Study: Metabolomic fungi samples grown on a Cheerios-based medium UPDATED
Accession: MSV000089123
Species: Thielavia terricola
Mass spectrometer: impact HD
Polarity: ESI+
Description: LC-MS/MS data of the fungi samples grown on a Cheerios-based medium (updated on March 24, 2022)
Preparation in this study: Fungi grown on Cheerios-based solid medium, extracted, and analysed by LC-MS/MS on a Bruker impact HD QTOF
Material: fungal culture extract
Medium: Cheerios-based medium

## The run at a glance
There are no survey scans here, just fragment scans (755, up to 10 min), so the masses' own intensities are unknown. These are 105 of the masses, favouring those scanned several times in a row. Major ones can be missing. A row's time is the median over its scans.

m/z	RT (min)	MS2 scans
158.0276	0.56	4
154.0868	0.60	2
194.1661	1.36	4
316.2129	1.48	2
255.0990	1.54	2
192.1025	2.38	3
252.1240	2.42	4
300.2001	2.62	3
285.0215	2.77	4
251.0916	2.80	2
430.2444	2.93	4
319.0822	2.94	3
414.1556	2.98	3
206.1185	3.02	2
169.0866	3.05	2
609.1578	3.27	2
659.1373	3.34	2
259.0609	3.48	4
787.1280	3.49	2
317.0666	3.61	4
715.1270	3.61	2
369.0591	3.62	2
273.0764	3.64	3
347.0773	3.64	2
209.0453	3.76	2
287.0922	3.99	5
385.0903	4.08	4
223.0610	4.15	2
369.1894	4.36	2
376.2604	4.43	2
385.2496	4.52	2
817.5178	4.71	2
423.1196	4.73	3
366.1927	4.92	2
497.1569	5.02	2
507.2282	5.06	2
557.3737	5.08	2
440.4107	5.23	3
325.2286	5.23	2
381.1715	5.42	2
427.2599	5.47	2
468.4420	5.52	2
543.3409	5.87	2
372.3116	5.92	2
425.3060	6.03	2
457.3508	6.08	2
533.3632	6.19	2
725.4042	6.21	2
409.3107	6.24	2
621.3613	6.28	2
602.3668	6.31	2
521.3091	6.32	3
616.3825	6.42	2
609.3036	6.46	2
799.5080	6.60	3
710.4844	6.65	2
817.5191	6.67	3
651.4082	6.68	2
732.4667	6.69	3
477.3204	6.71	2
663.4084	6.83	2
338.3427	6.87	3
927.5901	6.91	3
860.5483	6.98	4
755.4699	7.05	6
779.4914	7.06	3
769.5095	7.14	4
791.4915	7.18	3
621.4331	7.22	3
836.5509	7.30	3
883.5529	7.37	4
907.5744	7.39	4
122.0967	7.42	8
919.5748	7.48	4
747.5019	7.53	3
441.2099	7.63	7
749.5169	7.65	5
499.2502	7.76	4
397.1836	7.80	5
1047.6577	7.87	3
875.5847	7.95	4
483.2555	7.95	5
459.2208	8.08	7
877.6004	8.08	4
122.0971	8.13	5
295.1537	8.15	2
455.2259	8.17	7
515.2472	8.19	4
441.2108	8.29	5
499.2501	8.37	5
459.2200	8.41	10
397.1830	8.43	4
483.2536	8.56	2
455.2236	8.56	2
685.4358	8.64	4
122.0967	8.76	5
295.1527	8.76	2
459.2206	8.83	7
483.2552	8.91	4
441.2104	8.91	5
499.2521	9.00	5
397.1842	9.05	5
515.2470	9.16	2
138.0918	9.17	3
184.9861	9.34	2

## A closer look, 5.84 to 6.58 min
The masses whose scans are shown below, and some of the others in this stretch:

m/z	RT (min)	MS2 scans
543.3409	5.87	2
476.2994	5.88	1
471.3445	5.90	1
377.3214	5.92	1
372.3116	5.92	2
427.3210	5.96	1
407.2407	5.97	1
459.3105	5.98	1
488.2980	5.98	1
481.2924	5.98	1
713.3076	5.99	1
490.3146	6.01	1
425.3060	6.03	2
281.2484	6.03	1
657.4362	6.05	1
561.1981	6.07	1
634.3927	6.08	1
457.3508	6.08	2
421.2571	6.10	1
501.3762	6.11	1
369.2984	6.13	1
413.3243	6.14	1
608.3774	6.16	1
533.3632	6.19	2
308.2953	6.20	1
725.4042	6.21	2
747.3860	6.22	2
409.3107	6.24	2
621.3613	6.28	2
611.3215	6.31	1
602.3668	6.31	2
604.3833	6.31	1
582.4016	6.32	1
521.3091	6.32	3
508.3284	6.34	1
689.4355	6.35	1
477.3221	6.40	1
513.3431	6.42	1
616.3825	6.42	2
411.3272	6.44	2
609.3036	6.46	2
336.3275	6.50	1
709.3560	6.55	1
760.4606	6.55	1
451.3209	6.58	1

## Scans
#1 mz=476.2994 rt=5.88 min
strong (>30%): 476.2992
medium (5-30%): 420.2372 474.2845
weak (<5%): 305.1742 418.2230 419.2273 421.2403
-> Best ion formula, uncertain: C25H43NNaO6+. A better scan would help confirm this.

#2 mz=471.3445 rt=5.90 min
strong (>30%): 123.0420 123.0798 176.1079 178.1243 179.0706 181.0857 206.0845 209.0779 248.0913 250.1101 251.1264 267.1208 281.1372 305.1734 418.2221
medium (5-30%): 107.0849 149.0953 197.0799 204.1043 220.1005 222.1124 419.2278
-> Best ion formula, uncertain: C25H47N2O6+. This ion alone may not settle the call.

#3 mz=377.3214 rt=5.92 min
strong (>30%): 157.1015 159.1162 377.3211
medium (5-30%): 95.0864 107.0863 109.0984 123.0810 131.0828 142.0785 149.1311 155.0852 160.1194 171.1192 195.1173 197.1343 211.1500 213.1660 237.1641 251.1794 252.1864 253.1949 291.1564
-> Best ion formula, uncertain: C28H41+. Estimated probability 0.57.
Assigned peaks: 95.0864 C7H11+; 107.0863 C8H11+; 155.0852 C12H11+; 157.1015 C12H13+; 195.1173 C15H15+; 237.1641 C18H21+; 251.1794 C19H23+; 377.3211 precursor
Candidates, with the chance of each: Cc1c2c(cc3c1CCC1(C)C3CCC1C(C)C=CC(C)C(C)C)CCC=C2 as [M+H]+, p=19%; 1alpha-hydroxyvitamin D2, C=C1C(=CC=C2CCCC3(C)C2CCC3C(C)C=CC(C)C(C)C)CC(O)CC1O as [M+H-2H2O]+, p=9%; other, p=72%

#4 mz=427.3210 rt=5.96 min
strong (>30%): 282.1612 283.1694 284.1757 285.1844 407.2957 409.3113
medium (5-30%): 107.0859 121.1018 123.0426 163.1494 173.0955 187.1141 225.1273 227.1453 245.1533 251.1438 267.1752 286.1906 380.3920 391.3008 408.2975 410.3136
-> Best ion formula, uncertain: C28H43O3+. A better scan would help confirm this.

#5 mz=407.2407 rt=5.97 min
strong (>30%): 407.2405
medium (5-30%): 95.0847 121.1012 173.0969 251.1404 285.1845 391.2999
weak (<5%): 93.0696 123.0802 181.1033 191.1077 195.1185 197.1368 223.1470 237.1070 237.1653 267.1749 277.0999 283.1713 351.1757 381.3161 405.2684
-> Best ion formula, uncertain: C21H36NaO6+. A better scan would help confirm this.

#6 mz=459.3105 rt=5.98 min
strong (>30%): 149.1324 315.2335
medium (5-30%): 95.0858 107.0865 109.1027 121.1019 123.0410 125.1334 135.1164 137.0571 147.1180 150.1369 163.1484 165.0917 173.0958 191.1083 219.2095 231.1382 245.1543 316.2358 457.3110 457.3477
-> Likely formula C28H42O5 ([M+H]+, ion C28H43O5+). Estimated probability 0.82.
Assigned peaks: 95.0858 C7H11+; 107.0865 C8H11+; 121.1019 C9H13+; 125.1334 C9H17+; 135.1164 C10H15+; 147.1180 C11H15+; 149.1324 C11H17+; 163.1484 C12H19+; 165.0917 C10H13O2+; 173.0958 C12H13O+; 191.1083 C12H15O2+; 231.1382 C15H19O2+; 245.1543 C16H21O2+; 315.2335 C21H31O2+
Candidates for C28H42O5 [M+H]+, with the chance of each: Chaxine B, CC(C)C(C)C=CC(C)C1CCC2C(=CC(=O)OC3(C)CCC(O)CC3=O)C(=O)CCC21C, p=31%; other, p=69%

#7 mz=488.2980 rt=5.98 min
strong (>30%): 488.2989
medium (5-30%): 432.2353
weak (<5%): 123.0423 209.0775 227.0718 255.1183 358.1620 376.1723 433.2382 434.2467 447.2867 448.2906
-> Best ion formula, uncertain: C26H43NNaO6+. A better scan would help confirm this.

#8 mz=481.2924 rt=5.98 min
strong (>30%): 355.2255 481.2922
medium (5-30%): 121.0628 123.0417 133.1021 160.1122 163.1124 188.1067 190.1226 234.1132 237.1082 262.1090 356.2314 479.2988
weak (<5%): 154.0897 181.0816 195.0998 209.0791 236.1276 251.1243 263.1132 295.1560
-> Elutes with scan 6, and the two masses fit one molecule, C28H42O5, as [M+H]+ there and [M+Na]+ here. The ion is then C28H42NaO5+.

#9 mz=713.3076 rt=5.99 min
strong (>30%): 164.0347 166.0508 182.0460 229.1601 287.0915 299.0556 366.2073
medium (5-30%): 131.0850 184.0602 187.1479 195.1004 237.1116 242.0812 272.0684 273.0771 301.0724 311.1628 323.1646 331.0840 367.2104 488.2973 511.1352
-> Formula: undetermined. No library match.

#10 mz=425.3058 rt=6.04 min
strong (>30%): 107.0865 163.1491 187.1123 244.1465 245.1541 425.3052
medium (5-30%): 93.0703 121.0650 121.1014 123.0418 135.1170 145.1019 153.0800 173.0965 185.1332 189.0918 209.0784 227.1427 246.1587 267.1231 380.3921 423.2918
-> Best ion formula, uncertain: C28H41O3+. Estimated probability 0.55.
Assigned peaks: 93.0703 C7H9+; 107.0865 C8H11+; 121.0650 C8H9O+; 121.1014 C9H13+; 135.1170 C10H15+; 145.1019 C11H13+; 163.1491 C12H19+; 173.0965 C12H13O+; 185.1332 C14H17+; 187.1123 C13H15O+; 189.0918 C12H13O2+; 244.1465 C16H20O2+•; 245.1541 C16H21O2+; 425.3052 precursor

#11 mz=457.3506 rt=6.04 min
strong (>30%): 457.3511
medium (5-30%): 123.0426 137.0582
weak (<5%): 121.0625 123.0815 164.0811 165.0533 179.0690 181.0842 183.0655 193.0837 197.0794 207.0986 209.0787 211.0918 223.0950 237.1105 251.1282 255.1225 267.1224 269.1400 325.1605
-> Formula: undetermined. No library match.

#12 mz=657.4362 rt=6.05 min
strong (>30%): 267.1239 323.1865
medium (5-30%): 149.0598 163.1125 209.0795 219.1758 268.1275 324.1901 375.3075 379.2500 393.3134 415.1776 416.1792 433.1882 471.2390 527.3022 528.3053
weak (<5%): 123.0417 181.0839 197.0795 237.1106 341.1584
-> Tentatively CC(C)(C)c1cc(CCC(=O)OCC(CO)(CO)COC(=O)CCc2cc(C(C)(C)C)c(O)c(C(C)(C)C)c2)cc(C(C)(C)C)c1O (C39H60O8, [M+H]+). Estimated probability 0.63. Likely class: Benzene and substituted derivatives.
Assigned peaks: 149.0598 C9H9O2+; 163.1125 C11H15O+; 219.1758 C15H23O+; 267.1239 C14H19O5+; 323.1865 C18H27O5+; 379.2500 C22H35O5+; 415.1776 C23H27O7+; 433.1882 C23H29O8+; 471.2390 C27H35O7+; 527.3022 C31H43O7+
Candidates for C39H60O8 [M+H]+, with the chance of each: CC(C)(C)c1cc(CCC(=O)OCC(CO)(CO)COC(=O)CCc2cc(C(C)(C)C)c(O)c(C(C)(C)C)c2)cc(C(C)(C)C)c1O, p=63%; CC(C)(C)c1cc(CCC(=O)OCC(C)(COC(=O)CCc2cc(C(C)(C)C)c(O)c(C(C)(C)C)c2)C(O)O)cc(C(C)(C)C)c1O, p=7%; other, p=30%

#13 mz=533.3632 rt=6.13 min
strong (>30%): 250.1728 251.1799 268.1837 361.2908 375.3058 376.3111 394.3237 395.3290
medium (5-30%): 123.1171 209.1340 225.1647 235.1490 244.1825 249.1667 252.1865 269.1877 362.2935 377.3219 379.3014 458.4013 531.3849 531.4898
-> By mass alone: 123.1171 C9H15+. Formula: undetermined. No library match.

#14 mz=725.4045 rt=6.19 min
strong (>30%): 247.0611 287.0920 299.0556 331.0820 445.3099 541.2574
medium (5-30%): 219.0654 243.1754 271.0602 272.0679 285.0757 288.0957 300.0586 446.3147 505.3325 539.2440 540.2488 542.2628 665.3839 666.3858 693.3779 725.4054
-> Neutral losses: CH4O to 693.3779, C2H4O2 to 665.3839. Formula: undetermined. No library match.

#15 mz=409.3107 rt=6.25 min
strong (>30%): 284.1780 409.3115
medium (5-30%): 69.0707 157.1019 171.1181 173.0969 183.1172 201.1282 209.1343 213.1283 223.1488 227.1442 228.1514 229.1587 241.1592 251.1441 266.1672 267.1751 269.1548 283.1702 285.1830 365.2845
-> Best ion formula, uncertain: C28H41O2+. A better scan would help confirm this. Estimated probability 0.75.
Assigned peaks: 69.0707 C5H9+; 157.1019 C12H13+; 171.1181 C13H15+; 173.0969 C12H13O+; 183.1172 C14H15+; 201.1282 C14H17O+; 213.1283 C15H17O+; 223.1488 C17H19+; 227.1442 C16H19O+; 228.1514 C16H20O+•; 229.1587 C16H21O+; 241.1592 C17H21O+; 251.1441 C18H19O+; 266.1672 C19H22O+•; 267.1751 C19H23O+; 269.1548 C18H21O2+; 283.1702 C19H23O2+; 284.1780 C19H24O2+•; 365.2845 C26H37O+ (C2H4O lost); 409.3115 precursor

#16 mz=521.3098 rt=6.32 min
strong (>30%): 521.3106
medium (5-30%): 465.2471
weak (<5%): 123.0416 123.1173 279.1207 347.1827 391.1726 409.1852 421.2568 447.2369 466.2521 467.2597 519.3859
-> Likely formula C27H46O8 ([M+Na]+, ion C27H46NaO8+). Estimated probability 0.85.
Assigned peaks: 409.1852 C19H30NaO8+; 421.2568 C22H38NaO6+; 447.2369 C23H36NaO7+ (C4H10O lost); 465.2471 C23H38NaO8+ (C4H8 lost); 521.3106 precursor

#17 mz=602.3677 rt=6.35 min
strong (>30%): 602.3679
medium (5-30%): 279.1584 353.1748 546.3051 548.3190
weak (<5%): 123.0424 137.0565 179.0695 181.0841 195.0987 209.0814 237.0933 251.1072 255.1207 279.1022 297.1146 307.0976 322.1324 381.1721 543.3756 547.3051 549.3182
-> Neutral losses: C4H8 to 546.3051. Formula: undetermined. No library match.

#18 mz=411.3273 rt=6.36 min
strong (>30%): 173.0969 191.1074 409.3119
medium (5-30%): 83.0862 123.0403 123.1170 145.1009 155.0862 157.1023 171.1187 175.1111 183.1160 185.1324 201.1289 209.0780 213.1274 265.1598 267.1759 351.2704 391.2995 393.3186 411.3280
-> Best ion formula, uncertain: C28H43O2+. Estimated probability 0.80. Likely class: Steroids and steroid derivatives.
Assigned peaks: 83.0862 C6H11+; 123.1170 C9H15+; 145.1009 C11H13+; 155.0862 C12H11+; 157.1023 C12H13+; 173.0969 C12H13O+; 185.1324 C14H17+; 191.1074 C12H15O2+; 201.1289 C14H17O+; 213.1274 C15H17O+; 267.1759 C19H23O+; 351.2704 C25H35O+ (C3H8O lost); 411.3280 precursor

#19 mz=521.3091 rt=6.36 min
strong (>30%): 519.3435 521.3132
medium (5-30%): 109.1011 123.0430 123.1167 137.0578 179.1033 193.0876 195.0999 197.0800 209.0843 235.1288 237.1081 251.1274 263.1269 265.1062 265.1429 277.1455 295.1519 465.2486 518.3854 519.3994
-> Best ion formula, uncertain: C27H46NaO8+. A better scan would help confirm this.

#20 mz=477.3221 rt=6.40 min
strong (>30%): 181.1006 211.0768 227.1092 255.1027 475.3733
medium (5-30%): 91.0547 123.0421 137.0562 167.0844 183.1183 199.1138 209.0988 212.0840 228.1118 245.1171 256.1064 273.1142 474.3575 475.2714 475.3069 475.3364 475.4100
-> Best ion formula, uncertain: C28H45O6+. A better scan would help confirm this.

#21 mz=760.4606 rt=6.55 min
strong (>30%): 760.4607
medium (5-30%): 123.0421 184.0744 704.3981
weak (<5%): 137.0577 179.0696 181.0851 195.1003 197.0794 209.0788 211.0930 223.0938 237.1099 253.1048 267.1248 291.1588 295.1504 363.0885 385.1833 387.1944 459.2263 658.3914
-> Neutral losses: C4H8 to 704.3981. Formula: undetermined. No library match.

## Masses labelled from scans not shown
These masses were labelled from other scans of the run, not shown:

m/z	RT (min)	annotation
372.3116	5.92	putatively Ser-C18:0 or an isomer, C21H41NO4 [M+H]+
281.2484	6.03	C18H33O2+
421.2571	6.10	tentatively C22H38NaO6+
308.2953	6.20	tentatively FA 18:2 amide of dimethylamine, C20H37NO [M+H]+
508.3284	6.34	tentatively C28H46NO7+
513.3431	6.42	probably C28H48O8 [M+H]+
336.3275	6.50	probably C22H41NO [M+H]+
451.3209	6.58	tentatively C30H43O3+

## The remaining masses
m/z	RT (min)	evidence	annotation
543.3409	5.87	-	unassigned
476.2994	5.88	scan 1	tentatively C25H43NNaO6+
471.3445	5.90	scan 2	tentatively C25H47N2O6+
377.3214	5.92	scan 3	tentatively C28H41+
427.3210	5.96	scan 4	tentatively C28H43O3+
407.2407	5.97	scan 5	tentatively C21H36NaO6+
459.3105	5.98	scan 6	probably C28H42O5 [M+H]+
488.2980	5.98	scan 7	tentatively C26H43NNaO6+
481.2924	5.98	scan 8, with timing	probably [M+Na]+ of the molecule that gives 459.3105 (C28H42O5)
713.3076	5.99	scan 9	unassigned
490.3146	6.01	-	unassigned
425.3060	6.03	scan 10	tentatively C28H41O3+
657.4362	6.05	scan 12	tentatively CC(C)(C)c1cc(CCC(=O)OCC(CO)(CO)COC(=O)CCc2cc(C(C)(C)C)c(O)c(C(C)(C)C)c2)cc(C(C)(C)C)c1O, C39H60O8 [M+H]+, usually a lab contaminant
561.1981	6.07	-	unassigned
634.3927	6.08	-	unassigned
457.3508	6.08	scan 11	unassigned
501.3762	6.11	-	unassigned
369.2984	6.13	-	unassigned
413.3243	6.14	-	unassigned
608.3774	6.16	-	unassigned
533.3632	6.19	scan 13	unassigned
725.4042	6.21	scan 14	unassigned
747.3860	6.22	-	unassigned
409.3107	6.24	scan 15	tentatively C28H41O2+
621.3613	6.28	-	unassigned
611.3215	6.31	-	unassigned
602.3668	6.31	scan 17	unassigned
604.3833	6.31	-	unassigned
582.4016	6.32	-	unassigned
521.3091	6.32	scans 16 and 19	probably C27H46O8 [M+Na]+
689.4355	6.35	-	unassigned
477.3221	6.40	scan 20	tentatively C28H45O6+
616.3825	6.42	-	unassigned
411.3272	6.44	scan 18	tentatively C28H43O2+
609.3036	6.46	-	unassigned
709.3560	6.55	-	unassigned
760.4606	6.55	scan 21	unassigned

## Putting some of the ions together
- At 5.98 min, 2 masses probably come from one molecule, C28H42O5: 459.3105 [M+H]+ and 481.2924 [M+Na]+.